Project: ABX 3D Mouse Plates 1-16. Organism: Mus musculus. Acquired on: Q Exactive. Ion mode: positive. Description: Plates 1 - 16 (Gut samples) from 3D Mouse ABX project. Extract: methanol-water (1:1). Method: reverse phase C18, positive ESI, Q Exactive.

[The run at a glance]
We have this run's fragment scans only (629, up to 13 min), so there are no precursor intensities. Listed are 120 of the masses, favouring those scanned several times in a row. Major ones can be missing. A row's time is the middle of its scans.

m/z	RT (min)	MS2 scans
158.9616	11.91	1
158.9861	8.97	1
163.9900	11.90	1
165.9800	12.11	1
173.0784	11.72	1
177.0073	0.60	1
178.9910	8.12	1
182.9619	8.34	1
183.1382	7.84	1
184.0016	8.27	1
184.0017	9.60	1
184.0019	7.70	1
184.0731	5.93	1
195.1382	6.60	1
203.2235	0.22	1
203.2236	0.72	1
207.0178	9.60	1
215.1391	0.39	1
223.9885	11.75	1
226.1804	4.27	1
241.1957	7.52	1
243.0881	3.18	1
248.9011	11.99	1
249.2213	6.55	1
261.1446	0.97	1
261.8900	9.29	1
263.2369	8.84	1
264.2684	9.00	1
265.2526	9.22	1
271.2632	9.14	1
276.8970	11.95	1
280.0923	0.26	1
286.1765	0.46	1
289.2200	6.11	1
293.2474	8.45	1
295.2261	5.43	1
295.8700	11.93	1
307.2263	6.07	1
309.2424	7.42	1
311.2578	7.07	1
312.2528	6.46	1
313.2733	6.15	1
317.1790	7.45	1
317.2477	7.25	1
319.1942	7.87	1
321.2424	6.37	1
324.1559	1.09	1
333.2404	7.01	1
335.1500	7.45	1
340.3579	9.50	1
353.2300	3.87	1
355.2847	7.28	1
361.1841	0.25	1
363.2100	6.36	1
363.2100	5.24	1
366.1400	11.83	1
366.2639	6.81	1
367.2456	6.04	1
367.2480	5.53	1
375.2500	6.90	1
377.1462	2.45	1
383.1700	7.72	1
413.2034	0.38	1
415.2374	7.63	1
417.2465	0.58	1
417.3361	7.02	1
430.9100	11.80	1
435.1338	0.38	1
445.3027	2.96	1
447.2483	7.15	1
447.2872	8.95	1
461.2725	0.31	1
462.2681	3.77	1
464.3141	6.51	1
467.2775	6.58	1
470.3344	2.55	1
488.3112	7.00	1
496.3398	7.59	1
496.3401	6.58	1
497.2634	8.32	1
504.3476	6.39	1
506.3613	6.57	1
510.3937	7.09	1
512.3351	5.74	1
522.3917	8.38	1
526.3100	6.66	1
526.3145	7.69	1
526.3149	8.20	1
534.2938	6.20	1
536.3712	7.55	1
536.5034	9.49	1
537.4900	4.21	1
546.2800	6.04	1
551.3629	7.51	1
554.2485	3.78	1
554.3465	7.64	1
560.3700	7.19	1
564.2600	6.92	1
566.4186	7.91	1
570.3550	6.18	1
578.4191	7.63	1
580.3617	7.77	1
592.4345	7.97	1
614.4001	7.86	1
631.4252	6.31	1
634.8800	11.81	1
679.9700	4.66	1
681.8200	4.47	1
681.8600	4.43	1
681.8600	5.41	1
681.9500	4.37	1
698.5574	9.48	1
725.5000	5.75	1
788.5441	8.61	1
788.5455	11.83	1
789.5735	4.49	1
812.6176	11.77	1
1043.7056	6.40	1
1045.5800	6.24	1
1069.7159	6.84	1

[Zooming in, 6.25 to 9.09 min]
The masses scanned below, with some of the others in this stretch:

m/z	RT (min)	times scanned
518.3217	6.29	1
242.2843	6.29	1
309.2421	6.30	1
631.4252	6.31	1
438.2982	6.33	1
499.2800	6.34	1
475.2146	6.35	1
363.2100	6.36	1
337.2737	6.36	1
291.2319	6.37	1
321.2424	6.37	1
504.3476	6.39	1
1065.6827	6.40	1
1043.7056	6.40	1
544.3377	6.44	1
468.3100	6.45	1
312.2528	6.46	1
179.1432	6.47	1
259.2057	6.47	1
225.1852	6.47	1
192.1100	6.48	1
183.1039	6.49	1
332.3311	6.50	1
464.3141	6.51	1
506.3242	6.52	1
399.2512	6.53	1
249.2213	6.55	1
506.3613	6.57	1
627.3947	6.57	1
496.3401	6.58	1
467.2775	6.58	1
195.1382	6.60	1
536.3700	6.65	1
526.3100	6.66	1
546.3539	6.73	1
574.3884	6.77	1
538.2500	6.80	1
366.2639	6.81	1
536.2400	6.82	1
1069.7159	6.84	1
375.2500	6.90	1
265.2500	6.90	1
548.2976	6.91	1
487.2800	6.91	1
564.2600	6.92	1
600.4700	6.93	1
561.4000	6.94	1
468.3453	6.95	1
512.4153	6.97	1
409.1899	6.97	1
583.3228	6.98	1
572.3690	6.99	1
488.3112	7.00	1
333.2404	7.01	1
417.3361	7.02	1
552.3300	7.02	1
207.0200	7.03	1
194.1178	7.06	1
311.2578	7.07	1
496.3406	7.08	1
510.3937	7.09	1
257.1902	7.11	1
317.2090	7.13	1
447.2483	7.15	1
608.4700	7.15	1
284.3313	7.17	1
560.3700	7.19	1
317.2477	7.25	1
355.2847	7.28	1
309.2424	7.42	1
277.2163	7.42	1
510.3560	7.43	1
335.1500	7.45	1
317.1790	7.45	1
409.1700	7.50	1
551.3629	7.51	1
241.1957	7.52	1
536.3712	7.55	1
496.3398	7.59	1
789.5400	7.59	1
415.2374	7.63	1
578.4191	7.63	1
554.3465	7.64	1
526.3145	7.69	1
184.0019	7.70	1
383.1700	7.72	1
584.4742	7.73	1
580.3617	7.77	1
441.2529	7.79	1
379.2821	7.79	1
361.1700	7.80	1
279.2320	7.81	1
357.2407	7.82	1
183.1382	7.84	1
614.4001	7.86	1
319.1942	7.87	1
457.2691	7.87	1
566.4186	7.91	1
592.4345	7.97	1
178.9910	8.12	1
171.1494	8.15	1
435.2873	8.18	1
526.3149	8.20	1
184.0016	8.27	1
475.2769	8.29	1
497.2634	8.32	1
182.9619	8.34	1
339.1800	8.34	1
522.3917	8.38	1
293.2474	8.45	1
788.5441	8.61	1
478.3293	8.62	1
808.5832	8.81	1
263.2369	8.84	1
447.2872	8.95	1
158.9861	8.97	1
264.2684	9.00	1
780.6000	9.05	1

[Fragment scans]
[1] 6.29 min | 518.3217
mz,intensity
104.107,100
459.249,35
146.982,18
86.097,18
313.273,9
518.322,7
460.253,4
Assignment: Lipid LPC 16:0 (C24H50NO7P, [M+Na]+), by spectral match. The spectrum gives chain length, not branching or attachment site. Class: lysophosphatidylcholine.
Peak formulas, by exact mass:
m/z 518.322 C24H50NNaO7P+ precursor
m/z 459.249 C21H41NaO7P+ (C3H9N lost)
m/z 313.273 C19H37O3+
m/z 146.982 C2H5NaO4P+
m/z 104.107 C5H14NO+
m/z 86.097 C5H12N+

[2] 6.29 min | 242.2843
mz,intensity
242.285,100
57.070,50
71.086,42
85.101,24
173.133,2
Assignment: Ion formula C16H36N+; adduct and structure open. Likely class: Organonitrogen compounds.
Peak formulas, by exact mass:
m/z 242.285 C16H36N+ precursor
m/z 85.101 C6H13+
m/z 71.086 C5H11+
m/z 57.070 C4H9+

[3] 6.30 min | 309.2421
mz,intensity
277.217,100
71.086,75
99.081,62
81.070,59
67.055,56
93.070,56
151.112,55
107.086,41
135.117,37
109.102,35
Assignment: Tentatively the lipid FA 18:3;O methyl ester (C19H32O3, [M+H]+).
Peak formulas, by exact mass:
m/z 277.217 C18H29O2+ (CH4O lost)
m/z 151.112 C10H15O+
m/z 135.117 C10H15+
m/z 109.102 C8H13+
m/z 107.086 C8H11+
m/z 99.081 C6H11O+
m/z 93.070 C7H9+
m/z 81.070 C6H9+
m/z 71.086 C5H11+
m/z 67.055 C5H7+

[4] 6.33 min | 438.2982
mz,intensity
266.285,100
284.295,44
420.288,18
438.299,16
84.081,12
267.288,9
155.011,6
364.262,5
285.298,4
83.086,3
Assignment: [M+H]+ of LPE O-16:1, C21H44NO6P; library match, given at the level the spectrum supports. (ether lysophosphatidylethanolamine).
Peak formulas, by exact mass:
m/z 438.299 C21H45NO6P+ precursor
m/z 420.288 C21H43NO5P+ (H2O lost)
m/z 364.262 C18H39NO4P+ (C3H6O2 lost)
m/z 284.295 C18H38NO+
m/z 266.285 C18H36N+
m/z 155.011 C3H8O5P+
m/z 84.081 C5H10N+
m/z 83.086 C6H11+

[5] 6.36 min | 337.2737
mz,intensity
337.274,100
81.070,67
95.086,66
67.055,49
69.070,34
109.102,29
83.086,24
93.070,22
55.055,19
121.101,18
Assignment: Ion formula C21H37O3+; adduct and structure open.
Peak formulas, by exact mass:
m/z 337.274 C21H37O3+ precursor
m/z 121.101 C9H13+
m/z 109.102 C8H13+
m/z 95.086 C7H11+
m/z 93.070 C7H9+
m/z 83.086 C6H11+
m/z 81.070 C6H9+
m/z 69.070 C5H9+
m/z 67.055 C5H7+
m/z 55.055 C4H7+

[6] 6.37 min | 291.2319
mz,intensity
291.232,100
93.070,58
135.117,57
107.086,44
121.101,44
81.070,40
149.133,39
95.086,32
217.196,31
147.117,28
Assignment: Elutes with scan 3, and the two masses fit one molecule, C19H32O3, as [M+H]+ there and [M+H-H2O]+ here. So this ion is probably C19H31O2+.
Peak formulas, by exact mass:
m/z 291.232 C19H31O2+ precursor
m/z 217.196 C16H25+ (C3H6O2 lost)
m/z 149.133 C11H17+
m/z 147.117 C11H15+
m/z 135.117 C10H15+
m/z 121.101 C9H13+
m/z 107.086 C8H11+
m/z 95.086 C7H11+
m/z 93.070 C7H9+
m/z 81.070 C6H9+

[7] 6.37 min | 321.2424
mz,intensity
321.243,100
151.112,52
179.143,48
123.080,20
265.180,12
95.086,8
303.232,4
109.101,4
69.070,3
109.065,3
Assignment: Ion formula C20H33O3+; adduct and structure open.
Peak formulas, by exact mass:
m/z 321.243 C20H33O3+ precursor
m/z 303.232 C20H31O2+ (H2O lost)
m/z 265.180 C16H25O3+ (C4H8 lost)
m/z 179.143 C12H19O+
m/z 151.112 C10H15O+
m/z 123.080 C8H11O+
m/z 109.101 C8H13+
m/z 109.065 C7H9O+
m/z 95.086 C7H11+
m/z 69.070 C5H9+

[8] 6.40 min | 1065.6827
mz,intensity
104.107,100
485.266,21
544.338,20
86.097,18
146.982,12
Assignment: Ion formula C52H104N2NaO14P2+; adduct and structure open. Likely class: Glycerophospholipids.
Peak formulas, by exact mass:
m/z 146.982 C2H5NaO4P+
m/z 104.107 C5H14NO+
m/z 86.097 C5H12N+

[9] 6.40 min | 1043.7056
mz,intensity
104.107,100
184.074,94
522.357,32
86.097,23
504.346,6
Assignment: Ion formula C52H105N2O14P2+; adduct and structure open. Likely class: Glycerophospholipids.
Peak formulas, by exact mass:
m/z 184.074 C5H15NO4P+
m/z 104.107 C5H14NO+
m/z 86.097 C5H12N+

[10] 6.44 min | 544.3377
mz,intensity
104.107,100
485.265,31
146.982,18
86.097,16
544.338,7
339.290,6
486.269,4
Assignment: LPC 18:1, C26H52NO7P, [M+Na]+ (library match). Belongs to lysophosphatidylcholine.
Peak formulas, by exact mass:
m/z 544.338 C26H52NNaO7P+ precursor
m/z 485.265 C23H43NaO7P+ (C3H9N lost)
m/z 339.290 C21H39O3+
m/z 146.982 C2H5NaO4P+
m/z 104.107 C5H14NO+
m/z 86.097 C5H12N+

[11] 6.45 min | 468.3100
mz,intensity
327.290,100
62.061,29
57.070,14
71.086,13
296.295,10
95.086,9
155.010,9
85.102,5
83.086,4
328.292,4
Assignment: Level 3: LPE 17:0 | C22H46NO7P | [M+H]+.
Peak formulas, by exact mass:
m/z 327.290 C20H39O3+
m/z 296.295 C19H38NO+
m/z 155.010 C3H8O5P+
m/z 95.086 C7H11+
m/z 85.102 C6H13+
m/z 83.086 C6H11+
m/z 71.086 C5H11+
m/z 62.061 C2H8NO+
m/z 57.070 C4H9+

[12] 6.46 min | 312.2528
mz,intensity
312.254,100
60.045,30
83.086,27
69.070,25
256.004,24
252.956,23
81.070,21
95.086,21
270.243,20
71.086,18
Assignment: Ion formula C18H34NO3+; adduct and structure open.
Peak formulas, by exact mass:
m/z 312.254 C18H34NO3+ precursor
m/z 270.243 C16H32NO2+ (C2H2O lost)
m/z 95.086 C7H11+
m/z 83.086 C6H11+
m/z 81.070 C6H9+
m/z 71.086 C5H11+
m/z 69.070 C5H9+
m/z 60.045 C2H6NO+

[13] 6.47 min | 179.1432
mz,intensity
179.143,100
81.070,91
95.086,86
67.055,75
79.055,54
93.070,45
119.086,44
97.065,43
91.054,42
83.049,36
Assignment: Ion formula C12H19O+; adduct and structure open.
Peak formulas, by exact mass:
m/z 179.143 C12H19O+ precursor
m/z 119.086 C9H11+ (C3H8O lost)
m/z 97.065 C6H9O+ (C6H10 lost)
m/z 95.086 C7H11+ (C5H8O lost)
m/z 93.070 C7H9+ (C5H10O lost)
m/z 91.054 C7H7+ (C5H12O lost)
m/z 83.049 C5H7O+ (C7H12 lost)
m/z 81.070 C6H9+ (C6H10O lost)
m/z 79.055 C6H7+
m/z 67.055 C5H7+

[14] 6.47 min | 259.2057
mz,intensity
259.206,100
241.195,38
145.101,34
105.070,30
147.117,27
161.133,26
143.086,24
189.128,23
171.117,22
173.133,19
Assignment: Ion formula C18H27O+; adduct and structure open. Likely class: Fatty Acyls.
Peak formulas, by exact mass:
m/z 259.206 C18H27O+ precursor
m/z 241.195 C18H25+ (H2O lost)
m/z 189.128 C13H17O+ (C5H10 lost)
m/z 173.133 C13H17+ (C5H10O lost)
m/z 171.117 C13H15+ (C5H12O lost)
m/z 161.133 C12H17+ (C6H10O lost)
m/z 147.117 C11H15+
m/z 145.101 C11H13+
m/z 143.086 C11H11+
m/z 105.070 C8H9+

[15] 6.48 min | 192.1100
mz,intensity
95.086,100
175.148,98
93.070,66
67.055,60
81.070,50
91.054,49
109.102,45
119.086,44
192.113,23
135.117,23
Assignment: Ion formula probably C12H15O2+. The selected precursor is its M+1 isotope peak.

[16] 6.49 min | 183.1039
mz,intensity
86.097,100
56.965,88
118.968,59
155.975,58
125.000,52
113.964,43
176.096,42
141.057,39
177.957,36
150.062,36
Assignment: Precursor loses C3H6 to 141.057. No confident formula. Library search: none.

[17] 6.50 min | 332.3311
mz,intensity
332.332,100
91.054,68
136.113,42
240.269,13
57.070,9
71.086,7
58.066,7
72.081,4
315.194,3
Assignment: Ion formula C23H42N+; adduct and structure open.
Peak formulas, by exact mass:
m/z 332.332 C23H42N+ precursor
m/z 240.269 C16H34N+ (C7H8 lost)
m/z 136.113 C9H14N+
m/z 91.054 C7H7+
m/z 72.081 C4H10N+
m/z 71.086 C5H11+
m/z 58.066 C3H8N+
m/z 57.070 C4H9+

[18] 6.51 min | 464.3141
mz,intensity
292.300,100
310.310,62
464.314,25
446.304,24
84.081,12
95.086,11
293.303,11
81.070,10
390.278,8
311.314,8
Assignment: Likely formula C23H46NO6P ([M+H]+, ion C23H47NO6P+). Likely class: Glycerophospholipids.
Peak formulas, by exact mass:
m/z 464.314 C23H47NO6P+ precursor
m/z 446.304 C23H45NO5P+ (H2O lost)
m/z 390.278 C20H41NO4P+ (C3H6O2 lost)
m/z 310.310 C20H40NO+
m/z 292.300 C20H38N+
m/z 95.086 C7H11+
m/z 84.081 C5H10N+
m/z 81.070 C6H9+
Structure candidates for C23H46NO6P [M+H]+, most likely first:
CCCCCC=CCC=CCCCCCCCCNCCOP(=O)(O)OCC(O)CO (in silico) (0.13)
not listed (0.87)

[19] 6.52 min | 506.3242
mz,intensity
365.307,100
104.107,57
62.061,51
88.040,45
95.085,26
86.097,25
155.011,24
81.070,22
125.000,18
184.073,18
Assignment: Ion formula C25H49NO7P+; adduct and structure open.
Peak formulas, by exact mass:
m/z 365.307 C23H41O3+
m/z 184.073 C5H15NO4P+
m/z 155.011 C3H8O5P+
m/z 125.000 C2H6O4P+
m/z 104.107 C5H14NO+
m/z 95.085 C7H11+
m/z 88.040 C3H6NO2+
m/z 86.097 C5H12N+
m/z 81.070 C6H9+
m/z 62.061 C2H8NO+

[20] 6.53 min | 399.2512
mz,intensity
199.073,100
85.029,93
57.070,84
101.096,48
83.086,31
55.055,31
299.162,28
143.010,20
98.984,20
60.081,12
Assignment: Best structure, with high confidence: Tri(butoxyethyl)phosphate, CCCCOCCOP(=O)(OCCOCCCC)OCCOCCCC (C18H39O7P, [M+H]+). Likely class: Organic phosphoric acids and derivatives.
Peak formulas, by exact mass:
m/z 299.162 C12H28O6P+
m/z 199.073 C6H16O5P+
m/z 143.010 C2H8O5P+
m/z 101.096 C6H13O+
m/z 98.984 H4O4P+
m/z 85.029 C4H5O2+
m/z 83.086 C6H11+
m/z 57.070 C4H9+
m/z 55.055 C4H7+
Structure candidates for C18H39O7P [M+H]+, most likely first:
Tri(butoxyethyl)phosphate, CCCCOCCOP(=O)(OCCOCCCC)OCCOCCCC (0.94)
not listed (0.06)

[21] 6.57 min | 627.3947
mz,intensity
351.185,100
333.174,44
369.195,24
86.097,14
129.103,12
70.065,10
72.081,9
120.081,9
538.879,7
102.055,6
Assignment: By mass alone: 129.103 C6H13N2O+, 120.081 C8H10N+, 102.055 C4H8NO2+, 86.097 C5H12N+, 72.081 C4H10N+, 70.065 C4H8N+. Formula candidates: C43H51N2O2+ 0.08. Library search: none.

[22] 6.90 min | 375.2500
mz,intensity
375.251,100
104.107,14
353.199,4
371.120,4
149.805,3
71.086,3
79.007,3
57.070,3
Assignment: By mass alone: 104.107 C5H14NO+, 71.086 C5H11+, 57.070 C4H9+. Possible markers: 104.107 (choline). No confident formula. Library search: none.

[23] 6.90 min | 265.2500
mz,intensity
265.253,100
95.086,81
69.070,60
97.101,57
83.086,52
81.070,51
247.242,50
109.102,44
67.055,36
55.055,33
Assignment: By mass alone: 55.055 C4H7+. Formula candidates: C16H34NaO+ 0.22. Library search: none.

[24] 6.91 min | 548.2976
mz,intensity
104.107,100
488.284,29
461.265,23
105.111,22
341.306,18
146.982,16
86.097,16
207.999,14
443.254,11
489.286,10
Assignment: Tentatively the lipid LPS 18:0 (C24H48NO9P, [M+Na]+).
Peak formulas, by exact mass:
m/z 443.254 C21H41NaO6P+
m/z 341.306 C21H41O3+
m/z 207.999 C3H8NNaO6P+
m/z 146.982 C2H5NaO4P+
m/z 104.107 C5H14NO+
m/z 86.097 C5H12N+

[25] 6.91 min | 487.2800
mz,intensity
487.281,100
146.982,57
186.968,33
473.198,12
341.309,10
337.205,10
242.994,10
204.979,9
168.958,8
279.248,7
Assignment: Ion formula probably C23H45NaO7P+. A better scan would help confirm this.

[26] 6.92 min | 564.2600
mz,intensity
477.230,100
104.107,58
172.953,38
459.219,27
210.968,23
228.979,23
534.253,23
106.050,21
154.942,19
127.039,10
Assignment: By mass alone: 106.050 C3H8NO3+, 104.107 C5H14NO+. Possible markers: 104.107 (choline). Formula candidates: C27H43NNaO8S+ 0.12. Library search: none.

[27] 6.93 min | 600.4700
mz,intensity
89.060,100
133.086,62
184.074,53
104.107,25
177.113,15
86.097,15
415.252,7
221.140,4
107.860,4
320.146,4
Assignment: By mass alone: 133.086 C6H13O3+, 104.107 C5H14NO+, 89.060 C4H9O2+, 86.097 C5H12N+. Possible markers: 133.086 (polyethylene glycol unit), 104.107 (choline), 89.060 (polyethylene glycol unit). No confident formula. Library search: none.

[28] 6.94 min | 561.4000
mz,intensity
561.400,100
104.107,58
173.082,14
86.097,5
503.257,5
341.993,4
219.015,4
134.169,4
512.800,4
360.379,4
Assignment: By mass alone: 104.107 C5H14NO+, 86.097 C5H12N+. Possible markers: 104.107 (choline). No confident formula. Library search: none.

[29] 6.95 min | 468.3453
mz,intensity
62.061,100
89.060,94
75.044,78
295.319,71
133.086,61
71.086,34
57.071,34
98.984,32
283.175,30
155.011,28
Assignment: Tentatively the lipid LPE O-18:0 (C23H50NO6P, [M+H]+).
Peak formulas, by exact mass:
m/z 155.011 C3H8O5P+
m/z 98.984 H4O4P+
m/z 75.044 C3H7O2+
m/z 71.086 C5H11+
m/z 62.061 C2H8NO+
m/z 57.071 C4H9+

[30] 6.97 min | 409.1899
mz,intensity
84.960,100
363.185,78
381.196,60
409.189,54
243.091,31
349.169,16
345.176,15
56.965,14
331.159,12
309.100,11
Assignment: Likely metal adduct ion. A better scan would help confirm this.

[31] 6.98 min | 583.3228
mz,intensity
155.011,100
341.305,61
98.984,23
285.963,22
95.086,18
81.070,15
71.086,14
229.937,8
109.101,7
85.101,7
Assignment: Tentatively the lipid LPI 18:0 (C27H53O12P, [M+H-H2O]+). A better scan would help confirm this.
Peak formulas, by exact mass:
m/z 341.305 C21H41O3+
m/z 155.011 C3H8O5P+
m/z 109.101 C8H13+
m/z 98.984 H4O4P+
m/z 95.086 C7H11+
m/z 85.101 C6H13+
m/z 81.070 C6H9+
m/z 71.086 C5H11+

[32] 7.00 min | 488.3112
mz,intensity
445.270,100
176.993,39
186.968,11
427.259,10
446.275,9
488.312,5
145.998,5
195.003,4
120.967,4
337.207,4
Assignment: Likely the lipid LPE O-18:1 (C23H48NO6P, [M+Na]+).
Peak formulas, by exact mass:
m/z 488.312 C23H48NNaO6P+ precursor
m/z 445.270 C21H43NaO6P+ (C2H5N lost)
m/z 427.259 C21H41NaO5P+ (C2H7NO lost)
m/z 195.003 C3H9NaO6P+
m/z 176.993 C3H7NaO5P+
m/z 145.998 C2H6NNaO3P+

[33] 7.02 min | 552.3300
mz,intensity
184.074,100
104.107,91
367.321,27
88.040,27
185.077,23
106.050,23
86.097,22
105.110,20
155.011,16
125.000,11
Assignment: Tentatively the lipid LPS 20:1 (C26H50NO9P, [M+H]+).
Peak formulas, by exact mass:
m/z 367.321 C23H43O3+
m/z 184.074 C5H15NO4P+
m/z 155.011 C3H8O5P+
m/z 125.000 C2H6O4P+
m/z 106.050 C3H8NO3+
m/z 104.107 C5H14NO+
m/z 88.040 C3H6NO2+
m/z 86.097 C5H12N+

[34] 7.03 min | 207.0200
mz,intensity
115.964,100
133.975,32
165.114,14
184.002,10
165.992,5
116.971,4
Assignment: Likely inorganic or metal-containing ion. A better scan would help confirm this.

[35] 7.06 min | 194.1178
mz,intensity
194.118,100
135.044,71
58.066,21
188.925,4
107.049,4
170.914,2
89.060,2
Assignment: Tentatively (4-carboxyphenyl)methyl-trimethylazanium, C[N+](C)(C)Cc1ccc(C(=O)O)cc1 (C11H16NO2, [M]+).
Peak formulas, by exact mass:
m/z 194.118 C11H16NO2+ precursor
m/z 135.044 C8H7O2+ (C3H9N lost)
m/z 107.049 C7H7O+ (C4H9NO lost)
m/z 58.066 C3H8N+
Structure candidates for C11H16NO2 [M]+, most likely first:
(4-carboxyphenyl)methyl-trimethylazanium, C[N+](C)(C)Cc1ccc(C(=O)O)cc1 (0.57)
(3-carboxyphenyl)methyl-trimethylazanium, C[N+](C)(C)Cc1cccc(C(=O)O)c1 (0.06)
not listed (0.37)

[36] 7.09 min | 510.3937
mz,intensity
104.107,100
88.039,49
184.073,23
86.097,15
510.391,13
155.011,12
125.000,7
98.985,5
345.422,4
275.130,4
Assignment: Likely formula C26H56NO6P ([M+H]+, ion C26H57NO6P+).
Peak formulas, by exact mass:
m/z 510.391 C26H57NO6P+ precursor
m/z 184.073 C5H15NO4P+
m/z 155.011 C3H8O5P+
m/z 125.000 C2H6O4P+
m/z 104.107 C5H14NO+
m/z 98.985 H4O4P+
m/z 88.039 C3H6NO2+
m/z 86.097 C5H12N+

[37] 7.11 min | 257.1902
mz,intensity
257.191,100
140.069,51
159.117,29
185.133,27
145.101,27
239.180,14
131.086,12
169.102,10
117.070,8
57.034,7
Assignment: Ion formula C18H25O+; adduct and structure open.
Peak formulas, by exact mass:
m/z 257.191 C18H25O+ precursor
m/z 239.180 C18H23+ (H2O lost)
m/z 185.133 C14H17+ (C4H8O lost)
m/z 169.102 C13H13+ (C5H12O lost)
m/z 159.117 C12H15+ (C6H10O lost)
m/z 145.101 C11H13+
m/z 131.086 C10H11+
m/z 117.070 C9H9+
m/z 57.034 C3H5O+

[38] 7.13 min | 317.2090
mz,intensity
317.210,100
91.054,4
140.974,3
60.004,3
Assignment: Ion formula probably C18H30NaO3+.

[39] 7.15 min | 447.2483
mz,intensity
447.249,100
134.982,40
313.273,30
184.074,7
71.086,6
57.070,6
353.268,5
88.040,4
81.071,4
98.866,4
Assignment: [M+Na]+ of C20H41O7P; a weak lead is CCCCCCCCCCCCCCCC(=O)OCC(O)COP(=O)(O)OC or something close to it. Likely class: Glycerophospholipids.
Peak formulas, by exact mass:
m/z 447.249 C20H41NaO7P+ precursor
m/z 353.268 C19H38NaO4+ (CH3O3P lost)
m/z 313.273 C19H37O3+
m/z 134.982 CH5NaO4P+
m/z 81.071 C6H9+
m/z 71.086 C5H11+
m/z 57.070 C4H9+

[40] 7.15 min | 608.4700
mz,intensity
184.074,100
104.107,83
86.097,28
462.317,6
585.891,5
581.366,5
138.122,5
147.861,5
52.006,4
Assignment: By mass alone: 104.107 C5H14NO+, 86.097 C5H12N+. Possible markers: 104.107 (choline). No confident formula. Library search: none.

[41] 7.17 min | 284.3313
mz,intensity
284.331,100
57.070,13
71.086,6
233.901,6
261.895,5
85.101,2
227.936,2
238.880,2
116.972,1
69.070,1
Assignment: By mass alone: 85.101 C6H13+, 71.086 C5H11+, 69.070 C5H9+, 57.070 C4H9+. No confident formula. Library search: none.

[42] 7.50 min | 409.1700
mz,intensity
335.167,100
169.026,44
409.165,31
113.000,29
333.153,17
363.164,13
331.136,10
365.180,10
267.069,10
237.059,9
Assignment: Precursor loses CH2O2 to 363.164. No confident formula. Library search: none.

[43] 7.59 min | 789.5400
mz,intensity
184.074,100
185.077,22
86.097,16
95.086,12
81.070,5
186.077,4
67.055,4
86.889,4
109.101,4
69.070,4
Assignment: By mass alone: 95.086 C7H11+, 86.097 C5H12N+, 81.070 C6H9+. No confident formula. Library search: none.

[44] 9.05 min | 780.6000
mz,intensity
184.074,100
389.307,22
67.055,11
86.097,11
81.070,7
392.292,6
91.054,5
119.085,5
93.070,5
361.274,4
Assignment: By mass alone: 91.054 C7H7+, 86.097 C5H12N+, 81.070 C6H9+, 67.055 C5H7+. No confident formula. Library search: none.

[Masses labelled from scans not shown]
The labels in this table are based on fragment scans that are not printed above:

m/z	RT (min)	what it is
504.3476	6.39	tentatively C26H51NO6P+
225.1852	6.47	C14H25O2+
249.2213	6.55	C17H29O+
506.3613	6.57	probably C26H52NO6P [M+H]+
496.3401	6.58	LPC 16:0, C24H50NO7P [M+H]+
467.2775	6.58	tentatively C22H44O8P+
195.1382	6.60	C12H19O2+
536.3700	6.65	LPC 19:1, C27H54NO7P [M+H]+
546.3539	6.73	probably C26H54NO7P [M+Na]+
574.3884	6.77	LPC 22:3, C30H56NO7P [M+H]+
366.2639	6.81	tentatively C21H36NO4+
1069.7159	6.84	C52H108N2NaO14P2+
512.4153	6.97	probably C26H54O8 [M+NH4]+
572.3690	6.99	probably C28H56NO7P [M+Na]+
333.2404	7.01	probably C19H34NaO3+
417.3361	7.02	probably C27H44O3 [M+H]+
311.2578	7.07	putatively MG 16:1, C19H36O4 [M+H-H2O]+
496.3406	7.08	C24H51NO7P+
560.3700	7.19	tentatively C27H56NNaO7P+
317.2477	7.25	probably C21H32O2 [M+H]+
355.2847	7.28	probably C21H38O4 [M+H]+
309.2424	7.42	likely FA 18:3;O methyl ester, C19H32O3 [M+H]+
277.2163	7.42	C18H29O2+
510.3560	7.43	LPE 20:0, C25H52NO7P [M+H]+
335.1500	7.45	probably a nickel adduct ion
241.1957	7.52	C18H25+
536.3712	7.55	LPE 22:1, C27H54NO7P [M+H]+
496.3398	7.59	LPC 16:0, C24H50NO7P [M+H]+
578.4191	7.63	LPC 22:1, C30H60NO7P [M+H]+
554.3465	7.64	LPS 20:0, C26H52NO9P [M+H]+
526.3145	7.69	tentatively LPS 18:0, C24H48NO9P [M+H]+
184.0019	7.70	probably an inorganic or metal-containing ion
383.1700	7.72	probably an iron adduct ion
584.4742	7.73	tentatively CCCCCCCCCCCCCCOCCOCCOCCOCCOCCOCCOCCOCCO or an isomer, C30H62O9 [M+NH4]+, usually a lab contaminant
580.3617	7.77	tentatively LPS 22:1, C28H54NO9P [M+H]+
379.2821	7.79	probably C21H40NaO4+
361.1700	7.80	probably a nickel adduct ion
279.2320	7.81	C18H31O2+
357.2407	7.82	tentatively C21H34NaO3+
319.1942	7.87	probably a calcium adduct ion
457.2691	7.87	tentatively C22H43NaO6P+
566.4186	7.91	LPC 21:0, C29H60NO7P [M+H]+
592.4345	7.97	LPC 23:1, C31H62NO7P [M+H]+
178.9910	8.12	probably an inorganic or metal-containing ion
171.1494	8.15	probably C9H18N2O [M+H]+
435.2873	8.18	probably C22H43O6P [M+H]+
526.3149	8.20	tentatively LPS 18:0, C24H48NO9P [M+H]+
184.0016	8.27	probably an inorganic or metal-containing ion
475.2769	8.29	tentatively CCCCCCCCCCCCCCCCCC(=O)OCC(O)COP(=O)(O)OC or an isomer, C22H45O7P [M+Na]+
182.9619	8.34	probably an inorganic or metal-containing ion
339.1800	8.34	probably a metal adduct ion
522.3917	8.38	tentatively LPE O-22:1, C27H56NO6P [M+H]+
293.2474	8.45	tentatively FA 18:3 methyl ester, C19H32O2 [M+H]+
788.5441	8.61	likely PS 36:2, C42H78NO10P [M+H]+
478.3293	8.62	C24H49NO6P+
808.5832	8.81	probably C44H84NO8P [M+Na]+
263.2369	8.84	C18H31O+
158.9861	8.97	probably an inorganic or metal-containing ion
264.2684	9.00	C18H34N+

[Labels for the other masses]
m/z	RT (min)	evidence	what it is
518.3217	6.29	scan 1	putatively LPC 16:0, C24H50NO7P [M+Na]+
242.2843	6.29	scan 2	C16H36N+
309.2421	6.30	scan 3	tentatively FA 18:3;O methyl ester, C19H32O3 [M+H]+
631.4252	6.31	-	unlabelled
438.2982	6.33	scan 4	putatively LPE O-16:1, C21H44NO6P [M+H]+
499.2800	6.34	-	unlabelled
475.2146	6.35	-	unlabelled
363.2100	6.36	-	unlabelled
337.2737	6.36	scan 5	C21H37O3+
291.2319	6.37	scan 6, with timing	probably [M+H-H2O]+ of the molecule that gives 309.2421 (tentatively FA 18:3;O methyl ester)
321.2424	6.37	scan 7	C20H33O3+
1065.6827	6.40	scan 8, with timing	probably [2M+Na]+ of the molecule that gives 544.3377 (putatively LPC 18:1)
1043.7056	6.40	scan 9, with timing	probably [2M+H]+ of the molecule that gives 544.3377 (putatively LPC 18:1)
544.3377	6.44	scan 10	putatively LPC 18:1, C26H52NO7P [M+Na]+
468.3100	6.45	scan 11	LPE 17:0, C22H46NO7P [M+H]+
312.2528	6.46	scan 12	C18H34NO3+
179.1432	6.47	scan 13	C12H19O+
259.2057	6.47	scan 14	C18H27O+
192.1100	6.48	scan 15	perhaps an isotope peak of C12H15O2+
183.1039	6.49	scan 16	unlabelled
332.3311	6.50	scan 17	C23H42N+
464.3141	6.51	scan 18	probably C23H46NO6P [M+H]+
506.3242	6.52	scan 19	C25H49NO7P+
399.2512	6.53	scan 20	Tri(butoxyethyl)phosphate, C18H39O7P [M+H]+, usually a lab contaminant
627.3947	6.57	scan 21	unlabelled
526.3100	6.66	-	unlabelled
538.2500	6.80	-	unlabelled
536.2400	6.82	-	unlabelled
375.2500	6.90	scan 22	unlabelled
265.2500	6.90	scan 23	unlabelled
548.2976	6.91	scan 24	tentatively LPS 18:0, C24H48NO9P [M+Na]+
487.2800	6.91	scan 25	tentatively C23H45NaO7P+
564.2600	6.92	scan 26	unlabelled
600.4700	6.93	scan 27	unlabelled
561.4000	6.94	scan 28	unlabelled
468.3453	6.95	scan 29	tentatively LPE O-18:0, C23H50NO6P [M+H]+
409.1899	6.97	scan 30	probably a metal adduct ion
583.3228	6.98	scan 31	tentatively LPI 18:0, C27H53O12P [M+H-H2O]+
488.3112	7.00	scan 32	likely LPE O-18:1, C23H48NO6P [M+Na]+
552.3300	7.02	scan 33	tentatively LPS 20:1, C26H50NO9P [M+H]+
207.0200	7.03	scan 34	probably an inorganic or metal-containing ion
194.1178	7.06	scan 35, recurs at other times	tentatively (4-carboxyphenyl)methyl-trimethylazanium, C11H16NO2 [M]+, usually a lab contaminant (perhaps background, or a peak's tail)
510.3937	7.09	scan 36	probably C26H56NO6P [M+H]+
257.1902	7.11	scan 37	C18H25O+
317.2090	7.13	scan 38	tentatively C18H30NaO3+
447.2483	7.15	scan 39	tentatively CCCCCCCCCCCCCCCC(=O)OCC(O)COP(=O)(O)OC or an isomer, C20H41O7P [M+Na]+
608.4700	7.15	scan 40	unlabelled
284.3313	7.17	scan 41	unlabelled
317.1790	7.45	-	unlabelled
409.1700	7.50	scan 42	unlabelled
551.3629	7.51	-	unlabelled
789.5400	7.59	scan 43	unlabelled
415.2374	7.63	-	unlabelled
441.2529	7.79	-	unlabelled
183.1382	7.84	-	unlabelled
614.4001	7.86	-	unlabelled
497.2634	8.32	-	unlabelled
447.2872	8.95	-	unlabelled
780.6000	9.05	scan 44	unlabelled

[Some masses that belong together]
- At 6.30 min, 2 masses probably come from one molecule, tentatively FA 18:3;O methyl ester (C19H32O3): 309.2421 [M+H]+ and 291.2319 [M+H-H2O]+.
- At 6.44 min, 3 masses probably come from one molecule, putatively LPC 18:1 (C26H52NO7P): 544.3377 [M+Na]+, 1043.7056 [2M+H]+ and 1065.6827 [2M+Na]+.